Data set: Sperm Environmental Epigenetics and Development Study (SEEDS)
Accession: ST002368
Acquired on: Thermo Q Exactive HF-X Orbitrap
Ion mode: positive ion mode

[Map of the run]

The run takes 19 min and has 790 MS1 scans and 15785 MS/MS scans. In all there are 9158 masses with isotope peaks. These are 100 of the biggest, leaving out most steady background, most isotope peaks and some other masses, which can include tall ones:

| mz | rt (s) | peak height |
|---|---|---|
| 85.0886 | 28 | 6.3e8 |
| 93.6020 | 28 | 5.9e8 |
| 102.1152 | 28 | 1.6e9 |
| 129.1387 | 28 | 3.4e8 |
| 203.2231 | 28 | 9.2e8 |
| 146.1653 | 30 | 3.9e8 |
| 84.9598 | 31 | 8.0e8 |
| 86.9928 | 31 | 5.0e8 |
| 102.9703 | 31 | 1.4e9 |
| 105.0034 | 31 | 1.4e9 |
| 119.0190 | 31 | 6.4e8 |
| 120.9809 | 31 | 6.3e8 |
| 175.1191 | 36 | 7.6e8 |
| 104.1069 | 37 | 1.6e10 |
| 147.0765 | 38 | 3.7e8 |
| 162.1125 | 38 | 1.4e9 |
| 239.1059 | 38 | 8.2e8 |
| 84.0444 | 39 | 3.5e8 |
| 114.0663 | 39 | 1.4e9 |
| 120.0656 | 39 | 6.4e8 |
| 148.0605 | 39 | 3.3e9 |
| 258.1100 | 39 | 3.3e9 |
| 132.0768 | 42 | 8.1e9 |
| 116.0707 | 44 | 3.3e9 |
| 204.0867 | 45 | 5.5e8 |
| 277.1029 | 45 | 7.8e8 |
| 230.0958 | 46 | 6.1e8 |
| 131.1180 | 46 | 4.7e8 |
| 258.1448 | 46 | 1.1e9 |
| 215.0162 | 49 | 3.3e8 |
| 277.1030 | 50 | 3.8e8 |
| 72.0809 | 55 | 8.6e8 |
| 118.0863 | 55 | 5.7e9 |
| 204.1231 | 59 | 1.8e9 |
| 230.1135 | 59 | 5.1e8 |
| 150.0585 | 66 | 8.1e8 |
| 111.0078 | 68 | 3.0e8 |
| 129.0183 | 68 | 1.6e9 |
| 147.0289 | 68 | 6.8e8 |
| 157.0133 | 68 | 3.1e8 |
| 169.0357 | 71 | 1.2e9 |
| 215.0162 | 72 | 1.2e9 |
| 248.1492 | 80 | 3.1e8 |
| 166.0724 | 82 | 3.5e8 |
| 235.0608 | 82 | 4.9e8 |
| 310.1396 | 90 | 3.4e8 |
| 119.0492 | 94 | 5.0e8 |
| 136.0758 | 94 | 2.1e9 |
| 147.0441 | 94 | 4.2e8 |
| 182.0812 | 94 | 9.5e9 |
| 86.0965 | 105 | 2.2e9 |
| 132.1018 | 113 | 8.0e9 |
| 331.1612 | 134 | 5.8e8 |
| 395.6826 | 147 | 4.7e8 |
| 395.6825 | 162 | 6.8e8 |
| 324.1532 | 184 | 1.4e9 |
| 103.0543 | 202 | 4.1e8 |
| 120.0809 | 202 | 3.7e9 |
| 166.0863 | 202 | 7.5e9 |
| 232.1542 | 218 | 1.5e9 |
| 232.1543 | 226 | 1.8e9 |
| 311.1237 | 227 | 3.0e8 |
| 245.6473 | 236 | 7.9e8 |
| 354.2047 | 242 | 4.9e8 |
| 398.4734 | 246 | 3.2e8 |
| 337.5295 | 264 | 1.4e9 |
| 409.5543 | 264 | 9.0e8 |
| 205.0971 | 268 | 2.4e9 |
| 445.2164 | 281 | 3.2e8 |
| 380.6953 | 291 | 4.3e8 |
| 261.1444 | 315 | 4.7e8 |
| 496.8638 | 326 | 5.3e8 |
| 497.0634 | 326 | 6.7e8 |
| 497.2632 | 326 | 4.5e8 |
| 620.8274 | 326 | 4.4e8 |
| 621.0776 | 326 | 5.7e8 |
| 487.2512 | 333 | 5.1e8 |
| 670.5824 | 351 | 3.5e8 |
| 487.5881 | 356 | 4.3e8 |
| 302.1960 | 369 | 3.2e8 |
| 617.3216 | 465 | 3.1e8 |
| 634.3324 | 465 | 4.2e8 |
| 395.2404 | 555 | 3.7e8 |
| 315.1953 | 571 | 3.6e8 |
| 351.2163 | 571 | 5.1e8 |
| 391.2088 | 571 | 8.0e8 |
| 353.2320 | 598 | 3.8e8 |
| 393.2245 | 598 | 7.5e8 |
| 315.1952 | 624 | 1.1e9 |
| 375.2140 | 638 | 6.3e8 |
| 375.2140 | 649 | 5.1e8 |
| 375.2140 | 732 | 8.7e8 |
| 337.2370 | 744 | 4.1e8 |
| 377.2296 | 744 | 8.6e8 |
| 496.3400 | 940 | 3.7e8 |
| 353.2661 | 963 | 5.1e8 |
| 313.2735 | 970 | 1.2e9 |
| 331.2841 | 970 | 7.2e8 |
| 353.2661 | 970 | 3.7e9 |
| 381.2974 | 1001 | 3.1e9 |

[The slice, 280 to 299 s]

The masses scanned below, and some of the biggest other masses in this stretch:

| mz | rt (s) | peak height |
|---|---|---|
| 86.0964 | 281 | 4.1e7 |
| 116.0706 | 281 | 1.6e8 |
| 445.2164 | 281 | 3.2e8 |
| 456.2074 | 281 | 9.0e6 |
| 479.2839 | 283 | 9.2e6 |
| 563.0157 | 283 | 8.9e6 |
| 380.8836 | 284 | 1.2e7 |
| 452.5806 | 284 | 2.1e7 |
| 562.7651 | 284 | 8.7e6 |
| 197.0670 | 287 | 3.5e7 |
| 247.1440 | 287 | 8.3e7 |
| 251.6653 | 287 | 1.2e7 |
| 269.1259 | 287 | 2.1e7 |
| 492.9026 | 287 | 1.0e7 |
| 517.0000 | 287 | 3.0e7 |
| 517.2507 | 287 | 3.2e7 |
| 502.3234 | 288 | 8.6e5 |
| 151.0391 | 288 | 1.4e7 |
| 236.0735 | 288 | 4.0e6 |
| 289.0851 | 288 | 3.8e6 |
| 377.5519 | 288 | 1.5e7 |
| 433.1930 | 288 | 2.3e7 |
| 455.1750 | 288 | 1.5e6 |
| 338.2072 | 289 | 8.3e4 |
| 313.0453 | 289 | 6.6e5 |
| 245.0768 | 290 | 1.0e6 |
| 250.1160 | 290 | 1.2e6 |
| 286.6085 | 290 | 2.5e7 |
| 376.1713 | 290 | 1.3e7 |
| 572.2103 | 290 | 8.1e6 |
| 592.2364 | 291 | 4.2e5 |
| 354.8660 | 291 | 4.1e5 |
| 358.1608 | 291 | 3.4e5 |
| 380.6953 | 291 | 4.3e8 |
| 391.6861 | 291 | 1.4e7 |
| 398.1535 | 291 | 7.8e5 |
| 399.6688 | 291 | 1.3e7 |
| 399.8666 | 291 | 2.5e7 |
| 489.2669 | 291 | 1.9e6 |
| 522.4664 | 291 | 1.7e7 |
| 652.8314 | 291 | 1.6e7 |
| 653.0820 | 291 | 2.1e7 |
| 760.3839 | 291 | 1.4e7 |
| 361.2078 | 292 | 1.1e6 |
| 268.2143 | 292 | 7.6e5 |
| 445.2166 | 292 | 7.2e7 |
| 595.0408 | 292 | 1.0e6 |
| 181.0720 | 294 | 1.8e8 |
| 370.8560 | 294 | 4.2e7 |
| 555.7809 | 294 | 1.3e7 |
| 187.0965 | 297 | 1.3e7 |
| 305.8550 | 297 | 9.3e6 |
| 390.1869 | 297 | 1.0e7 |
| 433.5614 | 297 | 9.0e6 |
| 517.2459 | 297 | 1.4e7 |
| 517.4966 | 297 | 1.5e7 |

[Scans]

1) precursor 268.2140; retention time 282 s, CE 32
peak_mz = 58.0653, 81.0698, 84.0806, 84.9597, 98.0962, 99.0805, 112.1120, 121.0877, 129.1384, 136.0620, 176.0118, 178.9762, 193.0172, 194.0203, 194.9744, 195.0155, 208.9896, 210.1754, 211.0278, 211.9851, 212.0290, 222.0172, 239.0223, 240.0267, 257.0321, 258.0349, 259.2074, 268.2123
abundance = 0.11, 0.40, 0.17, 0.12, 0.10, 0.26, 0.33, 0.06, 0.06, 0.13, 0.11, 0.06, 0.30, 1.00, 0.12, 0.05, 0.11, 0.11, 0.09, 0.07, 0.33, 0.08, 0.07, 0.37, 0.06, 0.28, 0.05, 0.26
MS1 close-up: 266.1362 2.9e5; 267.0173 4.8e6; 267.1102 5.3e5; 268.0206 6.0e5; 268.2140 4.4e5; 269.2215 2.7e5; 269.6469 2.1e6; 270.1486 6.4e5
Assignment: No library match. No confident formula. Low-mass fragments fit 129.1384 C7H17N2+, 58.0653 C3H8N+. The spectrum may be mixed.

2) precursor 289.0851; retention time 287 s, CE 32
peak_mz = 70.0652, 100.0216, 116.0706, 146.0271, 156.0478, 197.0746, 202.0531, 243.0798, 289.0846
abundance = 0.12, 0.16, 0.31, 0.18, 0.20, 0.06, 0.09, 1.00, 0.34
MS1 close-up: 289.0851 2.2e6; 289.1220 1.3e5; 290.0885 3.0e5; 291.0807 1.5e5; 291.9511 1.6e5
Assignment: Likely formula C11H16N2O5S ([M+H]+, ion C11H17N2O5S+). Class: Carboxylic acids and derivatives.
Chance of each structure for C11H16N2O5S [M+H]+: 0.06 CC1(C(=O)O)NC(C(=O)N2CCCC2C(=O)O)CS1 (in silico); 0.05 O=C(O)C1CSCC(C(=O)N2CCCC2C(=O)O)N1 (in silico); 0.89 other
Fragment ions: 70.0652 C4H8N+; 100.0216 C4H6NS+; 116.0706 C5H10NO2+; 146.0271 C5H8NO2S+; 156.0478 C7H10NOS+; 197.0746 C9H13N2OS+; 202.0531 C8H12NO3S+; 243.0798 C10H15N2O3S+; 289.0846 C11H17N2O5S+ precursor

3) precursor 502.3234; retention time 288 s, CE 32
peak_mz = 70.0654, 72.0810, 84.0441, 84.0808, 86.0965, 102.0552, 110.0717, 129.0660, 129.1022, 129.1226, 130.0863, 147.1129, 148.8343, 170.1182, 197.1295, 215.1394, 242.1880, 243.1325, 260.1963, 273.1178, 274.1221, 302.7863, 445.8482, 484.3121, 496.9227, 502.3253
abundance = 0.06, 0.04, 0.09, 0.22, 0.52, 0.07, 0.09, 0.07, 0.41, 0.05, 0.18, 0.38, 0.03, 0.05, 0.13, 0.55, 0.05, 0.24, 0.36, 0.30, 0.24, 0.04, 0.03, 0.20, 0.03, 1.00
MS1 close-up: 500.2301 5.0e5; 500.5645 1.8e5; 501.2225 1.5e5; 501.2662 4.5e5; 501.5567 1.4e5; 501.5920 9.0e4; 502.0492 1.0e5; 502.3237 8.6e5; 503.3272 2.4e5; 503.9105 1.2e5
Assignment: Likely formula C23H43N5O7 ([M+H]+, ion C23H44N5O7+). Class: Polypeptides.
Fragment ions: 70.0654 C4H8N+; 72.0810 C4H10N+; 84.0441 C4H6NO+; 84.0808 C5H10N+; 86.0965 C5H12N+; 102.0552 C4H8NO2+; 110.0717 C5H8N3+; 129.0660 C5H9N2O2+; 129.1022 C6H13N2O+; 130.0863 C6H12NO2+; 147.1129 C6H15N2O2+; 170.1182 C9H16NO2+; 197.1295 C10H17N2O2+; 215.1394 C10H19N2O3+; 243.1325 C9H17N5O3+•; 260.1963 C12H26N3O3+; 274.1221 C19H16NO+; 484.3121 C23H42N5O6+; 502.3253 C23H44N5O7+ precursor

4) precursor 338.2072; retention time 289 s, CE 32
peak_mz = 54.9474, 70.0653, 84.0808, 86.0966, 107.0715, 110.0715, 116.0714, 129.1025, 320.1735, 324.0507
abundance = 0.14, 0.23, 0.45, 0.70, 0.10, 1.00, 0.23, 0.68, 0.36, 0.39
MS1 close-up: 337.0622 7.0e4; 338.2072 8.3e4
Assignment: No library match. Ranked ion formulas (unconfirmed): C17H28N3O4+, score 0.82. Top candidate: [M+H]+ of C17H27N3O4. If C17H28N3O4+: assigned ions: 129.1025 C6H13N2O+, 116.0714 C5H10NO2+, 110.0715 C5H8N3+, 86.0966 C5H12N+, 84.0808 C5H10N+, 70.0653 C4H8N+.

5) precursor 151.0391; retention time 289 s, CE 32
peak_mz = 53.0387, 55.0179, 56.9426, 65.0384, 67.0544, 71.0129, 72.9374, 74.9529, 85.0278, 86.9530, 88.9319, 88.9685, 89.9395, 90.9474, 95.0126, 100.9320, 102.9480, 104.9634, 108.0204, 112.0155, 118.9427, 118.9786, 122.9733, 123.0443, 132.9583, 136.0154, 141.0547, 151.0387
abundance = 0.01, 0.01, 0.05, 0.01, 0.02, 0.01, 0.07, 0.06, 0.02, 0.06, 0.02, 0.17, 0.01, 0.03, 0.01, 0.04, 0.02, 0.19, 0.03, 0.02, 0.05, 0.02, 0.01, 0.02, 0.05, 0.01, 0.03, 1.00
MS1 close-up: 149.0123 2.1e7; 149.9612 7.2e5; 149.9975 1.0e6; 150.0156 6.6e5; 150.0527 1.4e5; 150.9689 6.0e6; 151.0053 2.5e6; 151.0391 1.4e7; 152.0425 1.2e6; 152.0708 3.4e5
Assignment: Likely inorganic or metal-containing ion.

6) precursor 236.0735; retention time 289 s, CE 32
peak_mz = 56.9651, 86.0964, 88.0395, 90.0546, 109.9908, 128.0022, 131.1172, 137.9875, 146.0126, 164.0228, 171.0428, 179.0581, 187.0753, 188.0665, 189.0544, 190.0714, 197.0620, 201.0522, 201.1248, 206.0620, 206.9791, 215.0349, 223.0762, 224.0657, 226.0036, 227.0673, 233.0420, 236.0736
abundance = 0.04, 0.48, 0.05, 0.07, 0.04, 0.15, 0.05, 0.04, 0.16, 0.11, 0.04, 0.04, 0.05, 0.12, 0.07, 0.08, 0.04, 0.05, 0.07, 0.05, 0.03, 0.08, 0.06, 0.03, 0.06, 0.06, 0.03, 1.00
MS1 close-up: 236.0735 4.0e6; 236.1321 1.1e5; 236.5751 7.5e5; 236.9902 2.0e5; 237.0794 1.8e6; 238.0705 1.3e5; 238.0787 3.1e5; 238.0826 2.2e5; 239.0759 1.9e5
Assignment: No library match. No confident formula. Neutral losses: CH2O to 206.0620. Low-mass fragments fit 90.0546 C3H8NO2+.

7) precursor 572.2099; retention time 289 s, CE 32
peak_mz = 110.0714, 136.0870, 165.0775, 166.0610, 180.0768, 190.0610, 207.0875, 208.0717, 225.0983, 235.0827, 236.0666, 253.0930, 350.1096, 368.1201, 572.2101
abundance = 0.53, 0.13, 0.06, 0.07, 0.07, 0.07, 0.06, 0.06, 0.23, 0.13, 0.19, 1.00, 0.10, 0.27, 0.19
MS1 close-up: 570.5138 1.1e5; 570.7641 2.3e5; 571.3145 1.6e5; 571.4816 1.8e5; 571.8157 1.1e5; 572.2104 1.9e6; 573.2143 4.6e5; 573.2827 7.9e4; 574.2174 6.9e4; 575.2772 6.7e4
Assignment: Likely formula C25H29N7O9 ([M+H]+, ion C25H30N7O9+). Class: Polypeptides.
Chance of each structure for C25H29N7O9 [M+H]+: 0.22 NC(CC(=O)O)C(=O)NC(Cc1cnc[nH]1)C(=O)NC(CC(=O)O)C(=O)NC(Cc1c[nH]c2ccccc12)C(=O)O (in silico); 0.78 other
Fragment ions: 110.0714 C5H8N3+; 136.0870 C7H10N3+; 165.0775 C7H9N4O+; 166.0610 C7H8N3O2+; 180.0768 C8H10N3O2+; 190.0610 C9H8N3O2+; 207.0875 C9H11N4O2+; 208.0717 C9H10N3O3+; 225.0983 C9H13N4O3+; 235.0827 C10H11N4O3+; 236.0666 C10H10N3O4+; 253.0930 C10H13N4O4+; 350.1096 C14H16N5O6+; 368.1201 C14H18N5O7+; 572.2101 C25H30N7O9+ precursor

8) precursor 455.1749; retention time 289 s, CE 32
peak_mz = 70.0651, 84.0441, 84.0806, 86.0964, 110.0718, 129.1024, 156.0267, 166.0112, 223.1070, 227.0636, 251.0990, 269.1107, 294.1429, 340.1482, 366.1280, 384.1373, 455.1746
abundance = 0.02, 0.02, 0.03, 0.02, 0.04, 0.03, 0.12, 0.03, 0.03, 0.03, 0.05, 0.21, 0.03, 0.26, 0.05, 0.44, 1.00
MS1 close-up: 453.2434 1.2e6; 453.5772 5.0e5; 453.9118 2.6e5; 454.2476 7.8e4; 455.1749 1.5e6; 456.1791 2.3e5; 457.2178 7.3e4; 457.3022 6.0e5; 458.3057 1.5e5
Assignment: Best ion formula, uncertain: C17H28N4NaO9+.
Fragment ions: 70.0651 C4H8N+; 84.0441 C4H6NO+; 84.0806 C5H10N+; 86.0964 C5H12N+; 110.0718 C5H8N3+; 129.1024 C6H13N2O+; 156.0267 C4H7NNaO4+; 166.0112 C5H5NNaO4+; 223.1070 C11H15N2O3+; 227.0636 C7H12N2NaO5+; 251.0990 C7H15N4O6+; 269.1107 C10H18N2NaO5+; 294.1429 C12H21N3NaO4+; 340.1482 C13H23N3NaO6+; 366.1280 C14H21N3NaO7+; 384.1373 C14H23N3NaO8+; 455.1746 C17H28N4NaO9+ precursor

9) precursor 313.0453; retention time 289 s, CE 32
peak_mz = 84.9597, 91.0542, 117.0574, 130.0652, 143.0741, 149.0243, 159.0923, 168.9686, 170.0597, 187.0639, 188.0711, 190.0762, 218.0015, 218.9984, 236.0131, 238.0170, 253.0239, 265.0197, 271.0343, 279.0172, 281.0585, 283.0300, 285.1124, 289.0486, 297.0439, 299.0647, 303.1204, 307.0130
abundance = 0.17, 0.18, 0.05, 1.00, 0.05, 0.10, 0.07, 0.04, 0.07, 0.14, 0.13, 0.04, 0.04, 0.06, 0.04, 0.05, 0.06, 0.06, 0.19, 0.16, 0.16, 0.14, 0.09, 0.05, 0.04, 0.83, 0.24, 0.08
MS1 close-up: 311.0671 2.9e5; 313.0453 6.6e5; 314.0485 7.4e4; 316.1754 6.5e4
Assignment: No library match. No confident formula. Neutral losses: C2H2O to 271.0343. Low-mass fragments fit 91.0542 C7H7+.

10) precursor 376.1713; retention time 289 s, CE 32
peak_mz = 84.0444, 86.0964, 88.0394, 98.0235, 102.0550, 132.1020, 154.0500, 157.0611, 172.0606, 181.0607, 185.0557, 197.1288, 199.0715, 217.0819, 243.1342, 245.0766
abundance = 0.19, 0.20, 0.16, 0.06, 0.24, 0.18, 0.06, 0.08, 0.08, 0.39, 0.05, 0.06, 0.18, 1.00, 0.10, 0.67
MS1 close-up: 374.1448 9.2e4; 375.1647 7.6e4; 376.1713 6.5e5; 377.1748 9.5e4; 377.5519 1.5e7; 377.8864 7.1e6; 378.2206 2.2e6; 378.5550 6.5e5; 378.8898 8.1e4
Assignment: Likely formula C15H25N3O8 ([M+H]+, ion C15H26N3O8+). Class: Polypeptides.
Chance of each structure for C15H25N3O8 [M+H]+: 0.10 Asp-Glu-Leu, CC(C)CC(NC(=O)C(CCC(=O)O)NC(=O)C(N)CC(=O)O)C(=O)O; 0.07 Asp-Glu-Ile, CCC(C)C(NC(=O)C(CCC(=O)O)NC(=O)C(N)CC(=O)O)C(=O)O; 0.04 Glu-Asp-Ile, CCC(C)C(NC(=O)C(CC(=O)O)NC(=O)C(N)CCC(=O)O)C(=O)O; 0.79 other
Fragment ions: 84.0444 C4H6NO+; 86.0964 C5H12N+; 88.0394 C3H6NO2+; 98.0235 C4H4NO2+; 102.0550 C4H8NO2+; 132.1020 C6H14NO2+; 154.0500 C7H8NO3+; 157.0611 C6H9N2O3+; 172.0606 C7H10NO4+; 181.0607 C8H9N2O3+; 185.0557 C7H9N2O4+; 197.1288 C10H17N2O2+; 199.0715 C8H11N2O4+; 217.0819 C8H13N2O5+; 243.1342 C11H19N2O4+; 245.0766 C9H13N2O6+

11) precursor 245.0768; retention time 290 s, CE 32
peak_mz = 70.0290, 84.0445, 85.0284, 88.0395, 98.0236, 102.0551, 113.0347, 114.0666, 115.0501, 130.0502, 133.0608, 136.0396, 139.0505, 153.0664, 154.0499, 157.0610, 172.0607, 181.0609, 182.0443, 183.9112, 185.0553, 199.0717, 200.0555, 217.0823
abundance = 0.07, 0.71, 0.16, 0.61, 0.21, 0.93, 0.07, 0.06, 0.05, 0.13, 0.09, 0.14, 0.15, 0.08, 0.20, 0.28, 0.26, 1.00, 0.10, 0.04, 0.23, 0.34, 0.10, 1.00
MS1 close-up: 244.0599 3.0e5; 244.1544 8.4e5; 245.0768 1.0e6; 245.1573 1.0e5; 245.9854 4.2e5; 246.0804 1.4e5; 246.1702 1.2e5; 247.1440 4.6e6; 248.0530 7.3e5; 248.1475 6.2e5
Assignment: Appears at about the same time as scan 10, which has this ion among its fragments, so it may be a piece formed before the scan. From this scan alone: Composition C9H13N2O6+; not identified further. Class: Carboxylic acids and derivatives.
Fragment ions: 70.0290 C3H4NO+; 84.0445 C4H6NO+; 85.0284 C4H5O2+; 88.0395 C3H6NO2+; 98.0236 C4H4NO2+; 102.0551 C4H8NO2+; 113.0347 C4H5N2O2+; 115.0501 C4H7N2O2+; 130.0502 C5H8NO3+; 133.0608 C4H9N2O3+; 136.0396 C7H6NO2+; 139.0505 C6H7N2O2+; 153.0664 C7H9N2O2+; 154.0499 C7H8NO3+; 157.0610 C6H9N2O3+; 172.0607 C7H10NO4+; 181.0609 C8H9N2O3+; 182.0443 C8H8NO4+; 185.0553 C7H9N2O4+; 199.0717 C8H11N2O4+; 200.0555 C8H10NO5+; 217.0823 C8H13N2O5+

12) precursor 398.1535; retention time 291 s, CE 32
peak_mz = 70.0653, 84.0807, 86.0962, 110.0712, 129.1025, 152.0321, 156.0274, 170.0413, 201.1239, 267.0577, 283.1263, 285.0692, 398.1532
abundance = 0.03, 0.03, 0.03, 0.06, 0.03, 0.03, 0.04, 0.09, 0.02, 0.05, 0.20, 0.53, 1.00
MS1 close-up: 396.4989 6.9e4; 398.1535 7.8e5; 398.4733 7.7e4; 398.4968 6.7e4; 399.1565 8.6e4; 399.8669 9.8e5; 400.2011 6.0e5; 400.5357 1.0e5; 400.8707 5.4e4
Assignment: [M+Na]+ of C15H25N3O8; a weak lead is Asp-Ile-Glu, CCC(C)C(NC(=O)C(N)CC(=O)O)C(=O)NC(CCC(=O)O)C(=O)O or something close to it. Class: Polypeptides.
Fragment ions: 70.0653 C4H8N+; 84.0807 C5H10N+; 86.0962 C5H12N+; 110.0712 C5H8N3+; 129.1025 C6H13N2O+; 152.0321 C5H7NNaO3+; 156.0274 C4H7NNaO4+; 201.1239 C9H17N2O3+; 283.1263 C11H20N2NaO5+; 285.0692 C9H14N2NaO7+; 398.1532 C15H25N3NaO8+ precursor

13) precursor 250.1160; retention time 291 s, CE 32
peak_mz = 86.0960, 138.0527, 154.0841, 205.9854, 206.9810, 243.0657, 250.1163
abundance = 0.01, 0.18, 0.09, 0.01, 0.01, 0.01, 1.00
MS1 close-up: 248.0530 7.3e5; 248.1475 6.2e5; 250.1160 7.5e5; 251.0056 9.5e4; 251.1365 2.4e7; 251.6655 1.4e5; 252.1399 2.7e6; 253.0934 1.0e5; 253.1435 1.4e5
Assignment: Composition C10H17N3NaO3+; not identified further. Class: Carboxylic acids and derivatives. Another ion of the same compound would help confirm this.
Fragment ions: 86.0960 C5H12N+; 138.0527 C5H9NNaO2+; 154.0841 C6H13NNaO2+; 250.1163 C10H17N3NaO3+ precursor

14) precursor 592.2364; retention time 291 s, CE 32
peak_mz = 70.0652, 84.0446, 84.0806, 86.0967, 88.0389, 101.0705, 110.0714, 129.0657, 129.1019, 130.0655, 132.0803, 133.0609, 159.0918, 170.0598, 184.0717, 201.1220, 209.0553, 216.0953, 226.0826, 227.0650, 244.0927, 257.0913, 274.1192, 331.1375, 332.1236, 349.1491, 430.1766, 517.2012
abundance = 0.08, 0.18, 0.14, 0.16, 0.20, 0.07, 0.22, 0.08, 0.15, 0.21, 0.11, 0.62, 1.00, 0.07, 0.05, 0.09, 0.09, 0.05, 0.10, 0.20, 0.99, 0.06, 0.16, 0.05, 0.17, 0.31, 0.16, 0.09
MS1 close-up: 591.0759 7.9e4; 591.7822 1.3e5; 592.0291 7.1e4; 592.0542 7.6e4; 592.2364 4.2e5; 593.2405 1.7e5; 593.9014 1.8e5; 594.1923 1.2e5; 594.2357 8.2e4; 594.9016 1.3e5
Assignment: Likely formula C25H33N7O10 ([M+H]+, ion C25H34N7O10+). Class: Polypeptides.
Chance of each structure for C25H33N7O10 [M+H]+: 0.14 NC(=O)CCC(NC(=O)C(N)CC(=O)O)C(=O)NC(Cc1c[nH]c2ccccc12)C(=O)NC(CO)C(=O)NCC(=O)O (in silico); 0.86 other
Fragment ions: 70.0652 C4H8N+; 84.0446 C4H6NO+; 84.0806 C5H10N+; 86.0967 C5H12N+; 88.0389 C3H6NO2+; 101.0705 C4H9N2O+; 110.0714 C5H8N3+; 129.0657 C5H9N2O2+; 129.1019 C6H13N2O+; 130.0655 C9H8N+; 132.0803 C9H10N+; 133.0609 C4H9N2O3+; 159.0918 C10H11N2+; 170.0598 C11H8NO+; 184.0717 C7H10N3O3+; 209.0553 C9H9N2O4+; 226.0826 C9H12N3O4+; 227.0650 C7H9N5O4+•; 244.0927 C9H14N3O5+; 274.1192 C14H16N3O3+; 332.1236 C16H18N3O5+; 349.1491 C15H25O9+; 430.1766 C23H22N6O3+•

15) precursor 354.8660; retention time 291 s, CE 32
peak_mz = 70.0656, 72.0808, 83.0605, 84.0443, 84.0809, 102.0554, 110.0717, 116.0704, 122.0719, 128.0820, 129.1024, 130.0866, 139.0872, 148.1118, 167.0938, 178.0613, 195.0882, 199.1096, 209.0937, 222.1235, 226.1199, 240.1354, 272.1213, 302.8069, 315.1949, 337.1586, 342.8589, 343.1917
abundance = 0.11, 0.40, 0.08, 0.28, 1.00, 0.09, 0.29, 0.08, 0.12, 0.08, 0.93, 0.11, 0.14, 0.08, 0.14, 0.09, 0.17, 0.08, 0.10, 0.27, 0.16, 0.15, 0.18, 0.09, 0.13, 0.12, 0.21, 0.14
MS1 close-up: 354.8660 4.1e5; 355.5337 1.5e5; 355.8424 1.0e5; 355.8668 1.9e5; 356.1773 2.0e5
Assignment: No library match. No confident formula. Low-mass fragments fit 148.1118 C10H14N+, 139.0872 C7H11N2O+, 130.0866 C6H12NO2+, 129.1024 C6H13N2O+, 128.0820 C5H10N3O+, 116.0704 C5H10NO2+, 110.0717 C5H8N3+, 102.0554 C4H8NO2+, 84.0809 C5H10N+, 84.0443 C4H6NO+, 83.0605 C4H7N2+, 72.0808 C4H10N+, 70.0656 C4H8N+.

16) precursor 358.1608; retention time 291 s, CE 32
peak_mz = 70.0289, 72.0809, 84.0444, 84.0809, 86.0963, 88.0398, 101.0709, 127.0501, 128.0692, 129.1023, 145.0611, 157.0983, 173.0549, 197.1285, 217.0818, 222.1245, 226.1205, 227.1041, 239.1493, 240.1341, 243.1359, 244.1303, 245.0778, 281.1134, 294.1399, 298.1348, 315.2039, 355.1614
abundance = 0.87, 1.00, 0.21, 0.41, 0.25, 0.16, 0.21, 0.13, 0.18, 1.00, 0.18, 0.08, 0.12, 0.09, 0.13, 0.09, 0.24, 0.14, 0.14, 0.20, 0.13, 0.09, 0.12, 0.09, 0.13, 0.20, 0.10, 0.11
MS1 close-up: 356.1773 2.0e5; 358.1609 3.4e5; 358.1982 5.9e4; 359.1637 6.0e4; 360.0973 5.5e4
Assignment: Best ion formula, uncertain: C15H24N3O7+.
Fragment ions: 70.0289 C3H4NO+; 72.0809 C4H10N+; 84.0444 C4H6NO+; 84.0809 C5H10N+; 86.0963 C5H12N+; 88.0398 C3H6NO2+; 101.0709 C4H9N2O+; 127.0501 C5H7N2O2+; 129.1023 C6H13N2O+; 145.0611 C5H9N2O3+; 173.0549 C6H9N2O4+; 197.1285 C10H17N2O2+; 217.0818 C8H13N2O5+; 222.1245 C11H16N3O2+; 226.1205 C12H18O4+•; 240.1341 C11H18N3O3+; 243.1359 C14H17N3O+•; 244.1303 C10H18N3O4+; 245.0778 C9H13N2O6+; 281.1134 C13H17N2O5+

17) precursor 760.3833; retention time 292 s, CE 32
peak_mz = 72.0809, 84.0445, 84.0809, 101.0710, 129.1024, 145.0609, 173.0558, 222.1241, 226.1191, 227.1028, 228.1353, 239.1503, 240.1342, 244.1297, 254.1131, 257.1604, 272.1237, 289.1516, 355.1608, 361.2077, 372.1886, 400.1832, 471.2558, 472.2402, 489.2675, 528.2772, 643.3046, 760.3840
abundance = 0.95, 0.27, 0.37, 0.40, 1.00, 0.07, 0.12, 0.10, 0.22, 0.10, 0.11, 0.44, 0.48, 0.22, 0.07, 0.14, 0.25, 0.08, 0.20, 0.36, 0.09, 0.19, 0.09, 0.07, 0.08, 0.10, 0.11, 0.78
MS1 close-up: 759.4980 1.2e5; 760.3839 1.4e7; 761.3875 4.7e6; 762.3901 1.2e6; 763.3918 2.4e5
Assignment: Likely formula C31H53N9O13 ([M+H]+, ion C31H54N9O13+). Class: Carboxylic acids and derivatives.
Chance of each structure for C31H53N9O13 [M+H]+: 0.11 CC(C)C(NC(=O)C(CC(=O)O)NC(=O)C(CCCCN)NC(=O)C(CCC(N)=O)NC(=O)C(NC(=O)CNC(=O)C(N)CC(=O)O)C(C)C)C(=O)O (in silico); 0.89 other
Fragment ions: 72.0809 C4H10N+; 84.0445 C4H6NO+; 84.0809 C5H10N+; 101.0710 C4H9N2O+; 129.1024 C6H13N2O+; 145.0609 C5H9N2O3+; 173.0558 C6H9N2O4+; 222.1241 C11H16N3O2+; 226.1191 C10H16N3O3+; 227.1028 C10H15N2O4+; 228.1353 C10H18N3O3+; 239.1503 C11H19N4O2+; 240.1342 C11H18N3O3+; 244.1297 C10H18N3O4+; 254.1131 C11H16N3O4+; 257.1604 C11H21N4O3+; 272.1237 C11H18N3O5+; 361.2077 C15H29N4O6+; 643.3046 C26H43N8O11+; 760.3840 C31H54N9O13+ precursor

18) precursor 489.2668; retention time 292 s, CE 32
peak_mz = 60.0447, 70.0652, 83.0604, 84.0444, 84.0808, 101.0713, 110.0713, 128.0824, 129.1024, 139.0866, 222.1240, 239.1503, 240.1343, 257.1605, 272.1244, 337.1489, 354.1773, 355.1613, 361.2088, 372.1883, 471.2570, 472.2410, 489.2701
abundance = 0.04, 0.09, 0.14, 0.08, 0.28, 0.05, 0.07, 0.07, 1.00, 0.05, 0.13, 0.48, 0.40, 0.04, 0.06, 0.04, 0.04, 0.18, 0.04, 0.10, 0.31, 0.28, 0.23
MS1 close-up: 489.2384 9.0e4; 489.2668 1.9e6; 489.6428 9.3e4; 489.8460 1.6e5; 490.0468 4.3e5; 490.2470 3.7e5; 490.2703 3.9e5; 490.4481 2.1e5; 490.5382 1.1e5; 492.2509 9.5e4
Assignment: Likely formula C20H36N6O8 ([M+H]+, ion C20H37N6O8+). Class: Carboxylic acids and derivatives.
Chance of each structure for C20H36N6O8 [M+H]+: 0.18 CC(C)C(NC(=O)C(CC(=O)O)NC(=O)C(CCCCN)NC(=O)C(N)CCC(N)=O)C(=O)O (in silico); 0.82 other
Fragment ions: 60.0447 C2H6NO+; 70.0652 C4H8N+; 83.0604 C4H7N2+; 84.0444 C4H6NO+; 84.0808 C5H10N+; 101.0713 C4H9N2O+; 110.0713 C5H8N3+; 128.0824 C5H10N3O+; 129.1024 C6H13N2O+; 139.0866 C7H11N2O+; 222.1240 C11H16N3O2+; 239.1503 C11H19N4O2+; 240.1343 C11H18N3O3+; 257.1605 C11H21N4O3+; 272.1244 C11H18N3O5+; 354.1773 C15H24N5O5+; 355.1613 C15H23N4O6+; 361.2088 C15H29N4O6+; 372.1883 C15H26N5O6+; 471.2570 C20H35N6O7+; 472.2410 C20H34N5O8+; 489.2701 C20H37N6O8+ precursor

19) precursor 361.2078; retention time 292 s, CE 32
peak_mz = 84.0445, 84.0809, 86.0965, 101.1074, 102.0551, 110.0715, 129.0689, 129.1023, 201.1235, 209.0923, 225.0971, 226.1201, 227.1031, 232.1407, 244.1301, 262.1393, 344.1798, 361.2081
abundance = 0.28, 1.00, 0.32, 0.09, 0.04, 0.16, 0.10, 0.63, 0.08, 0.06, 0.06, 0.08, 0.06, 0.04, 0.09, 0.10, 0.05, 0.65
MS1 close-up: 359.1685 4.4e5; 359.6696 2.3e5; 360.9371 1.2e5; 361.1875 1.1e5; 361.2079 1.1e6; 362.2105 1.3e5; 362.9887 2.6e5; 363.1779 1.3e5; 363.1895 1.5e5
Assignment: Best ion formula, uncertain: C15H29N4O6+. This spectrum alone may not be enough to confirm it.
Fragment ions: 84.0445 C4H6NO+; 84.0809 C5H10N+; 86.0965 C5H12N+; 101.1074 C5H13N2+; 102.0551 C4H8NO2+; 110.0715 C5H8N3+; 129.1023 C6H13N2O+; 201.1235 C9H17N2O3+; 227.1031 C10H15N2O4+; 244.1301 C10H18N3O4+; 262.1393 C10H20N3O5+; 361.2081 C15H29N4O6+ precursor

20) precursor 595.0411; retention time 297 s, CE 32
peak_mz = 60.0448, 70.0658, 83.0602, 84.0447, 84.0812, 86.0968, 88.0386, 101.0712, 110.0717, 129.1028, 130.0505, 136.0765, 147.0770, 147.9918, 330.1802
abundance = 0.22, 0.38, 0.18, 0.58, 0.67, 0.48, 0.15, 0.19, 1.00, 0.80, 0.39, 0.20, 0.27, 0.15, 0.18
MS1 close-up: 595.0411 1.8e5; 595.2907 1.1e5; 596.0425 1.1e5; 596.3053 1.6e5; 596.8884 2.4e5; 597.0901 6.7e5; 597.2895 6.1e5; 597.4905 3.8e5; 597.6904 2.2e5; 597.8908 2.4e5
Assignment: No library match. No confident formula. Low-mass fragments fit 147.0770 C5H11N2O3+, 130.0505 C5H8NO3+, 129.1028 C6H13N2O+, 110.0717 C5H8N3+, 101.0712 C4H9N2O+, 86.0968 C5H12N+, 84.0812 C5H10N+, 84.0447 C4H6NO+, 83.0602 C4H7N2+, 70.0658 C4H8N+, 60.0448 C2H6NO+.

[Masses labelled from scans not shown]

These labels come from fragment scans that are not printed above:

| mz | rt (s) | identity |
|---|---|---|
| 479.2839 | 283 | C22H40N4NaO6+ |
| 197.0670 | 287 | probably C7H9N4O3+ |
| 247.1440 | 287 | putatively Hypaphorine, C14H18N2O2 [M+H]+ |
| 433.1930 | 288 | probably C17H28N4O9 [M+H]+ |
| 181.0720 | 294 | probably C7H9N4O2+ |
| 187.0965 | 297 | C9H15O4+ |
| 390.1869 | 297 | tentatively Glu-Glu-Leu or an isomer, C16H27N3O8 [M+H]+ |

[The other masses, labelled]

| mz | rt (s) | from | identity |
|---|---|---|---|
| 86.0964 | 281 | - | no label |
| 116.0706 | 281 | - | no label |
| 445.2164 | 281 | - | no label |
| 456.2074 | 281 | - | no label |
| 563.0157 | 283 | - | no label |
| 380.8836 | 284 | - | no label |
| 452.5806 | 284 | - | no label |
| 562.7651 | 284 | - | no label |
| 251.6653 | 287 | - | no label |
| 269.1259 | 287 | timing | probably [M+Na]+ of the molecule that gives 247.1440 (putatively Hypaphorine) |
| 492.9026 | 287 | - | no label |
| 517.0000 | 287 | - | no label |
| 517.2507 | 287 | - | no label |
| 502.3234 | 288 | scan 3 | probably C23H43N5O7 [M+H]+ |
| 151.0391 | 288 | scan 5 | probably an inorganic or metal-containing ion |
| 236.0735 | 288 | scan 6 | no label |
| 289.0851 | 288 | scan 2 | probably C11H16N2O5S [M+H]+ |
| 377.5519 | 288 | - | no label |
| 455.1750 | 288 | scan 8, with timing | probably [M+Na]+ of the molecule that gives 433.1930 (C17H28N4O9) |
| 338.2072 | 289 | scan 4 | no label |
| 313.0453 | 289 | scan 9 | no label |
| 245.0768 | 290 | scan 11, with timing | C9H13N2O6+, probably an in-source fragment of the molecule that gives 376.1713 (C15H25N3O8) |
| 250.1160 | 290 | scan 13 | probably C10H17N3NaO3+ |
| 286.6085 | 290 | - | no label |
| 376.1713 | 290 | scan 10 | probably C15H25N3O8 [M+H]+ |
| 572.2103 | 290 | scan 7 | probably C25H29N7O9 [M+H]+ |
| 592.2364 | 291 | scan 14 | probably C25H33N7O10 [M+H]+ |
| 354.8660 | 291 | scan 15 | no label |
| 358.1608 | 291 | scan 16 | tentatively C15H24N3O7+ |
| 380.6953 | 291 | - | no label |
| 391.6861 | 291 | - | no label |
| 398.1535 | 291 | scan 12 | tentatively Asp-Ile-Glu or an isomer, C15H25N3O8 [M+Na]+ |
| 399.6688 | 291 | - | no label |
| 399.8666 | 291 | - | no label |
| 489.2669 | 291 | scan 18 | probably C20H36N6O8 [M+H]+ |
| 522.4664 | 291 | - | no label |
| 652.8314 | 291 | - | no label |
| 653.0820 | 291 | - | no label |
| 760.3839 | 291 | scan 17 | probably C31H53N9O13 [M+H]+ |
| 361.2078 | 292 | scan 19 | tentatively C15H29N4O6+ |
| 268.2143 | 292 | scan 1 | no label |
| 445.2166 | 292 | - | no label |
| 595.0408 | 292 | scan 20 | no label |
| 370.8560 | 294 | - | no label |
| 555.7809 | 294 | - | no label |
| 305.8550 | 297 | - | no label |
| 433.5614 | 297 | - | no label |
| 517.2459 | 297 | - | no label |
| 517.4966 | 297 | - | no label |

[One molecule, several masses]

- At 287 s, 2 masses probably come from one molecule, putatively Hypaphorine (C14H18N2O2): 247.1440 [M+H]+ and 269.1259 [M+Na]+.
- At 288 s, 2 masses probably come from one molecule, C17H28N4O9: 433.1930 [M+H]+ and 455.1750 [M+Na]+.
- At 290 s, 2 masses probably come from one molecule, C15H25N3O8: 376.1713 [M+H]+ and 245.0768 fragment.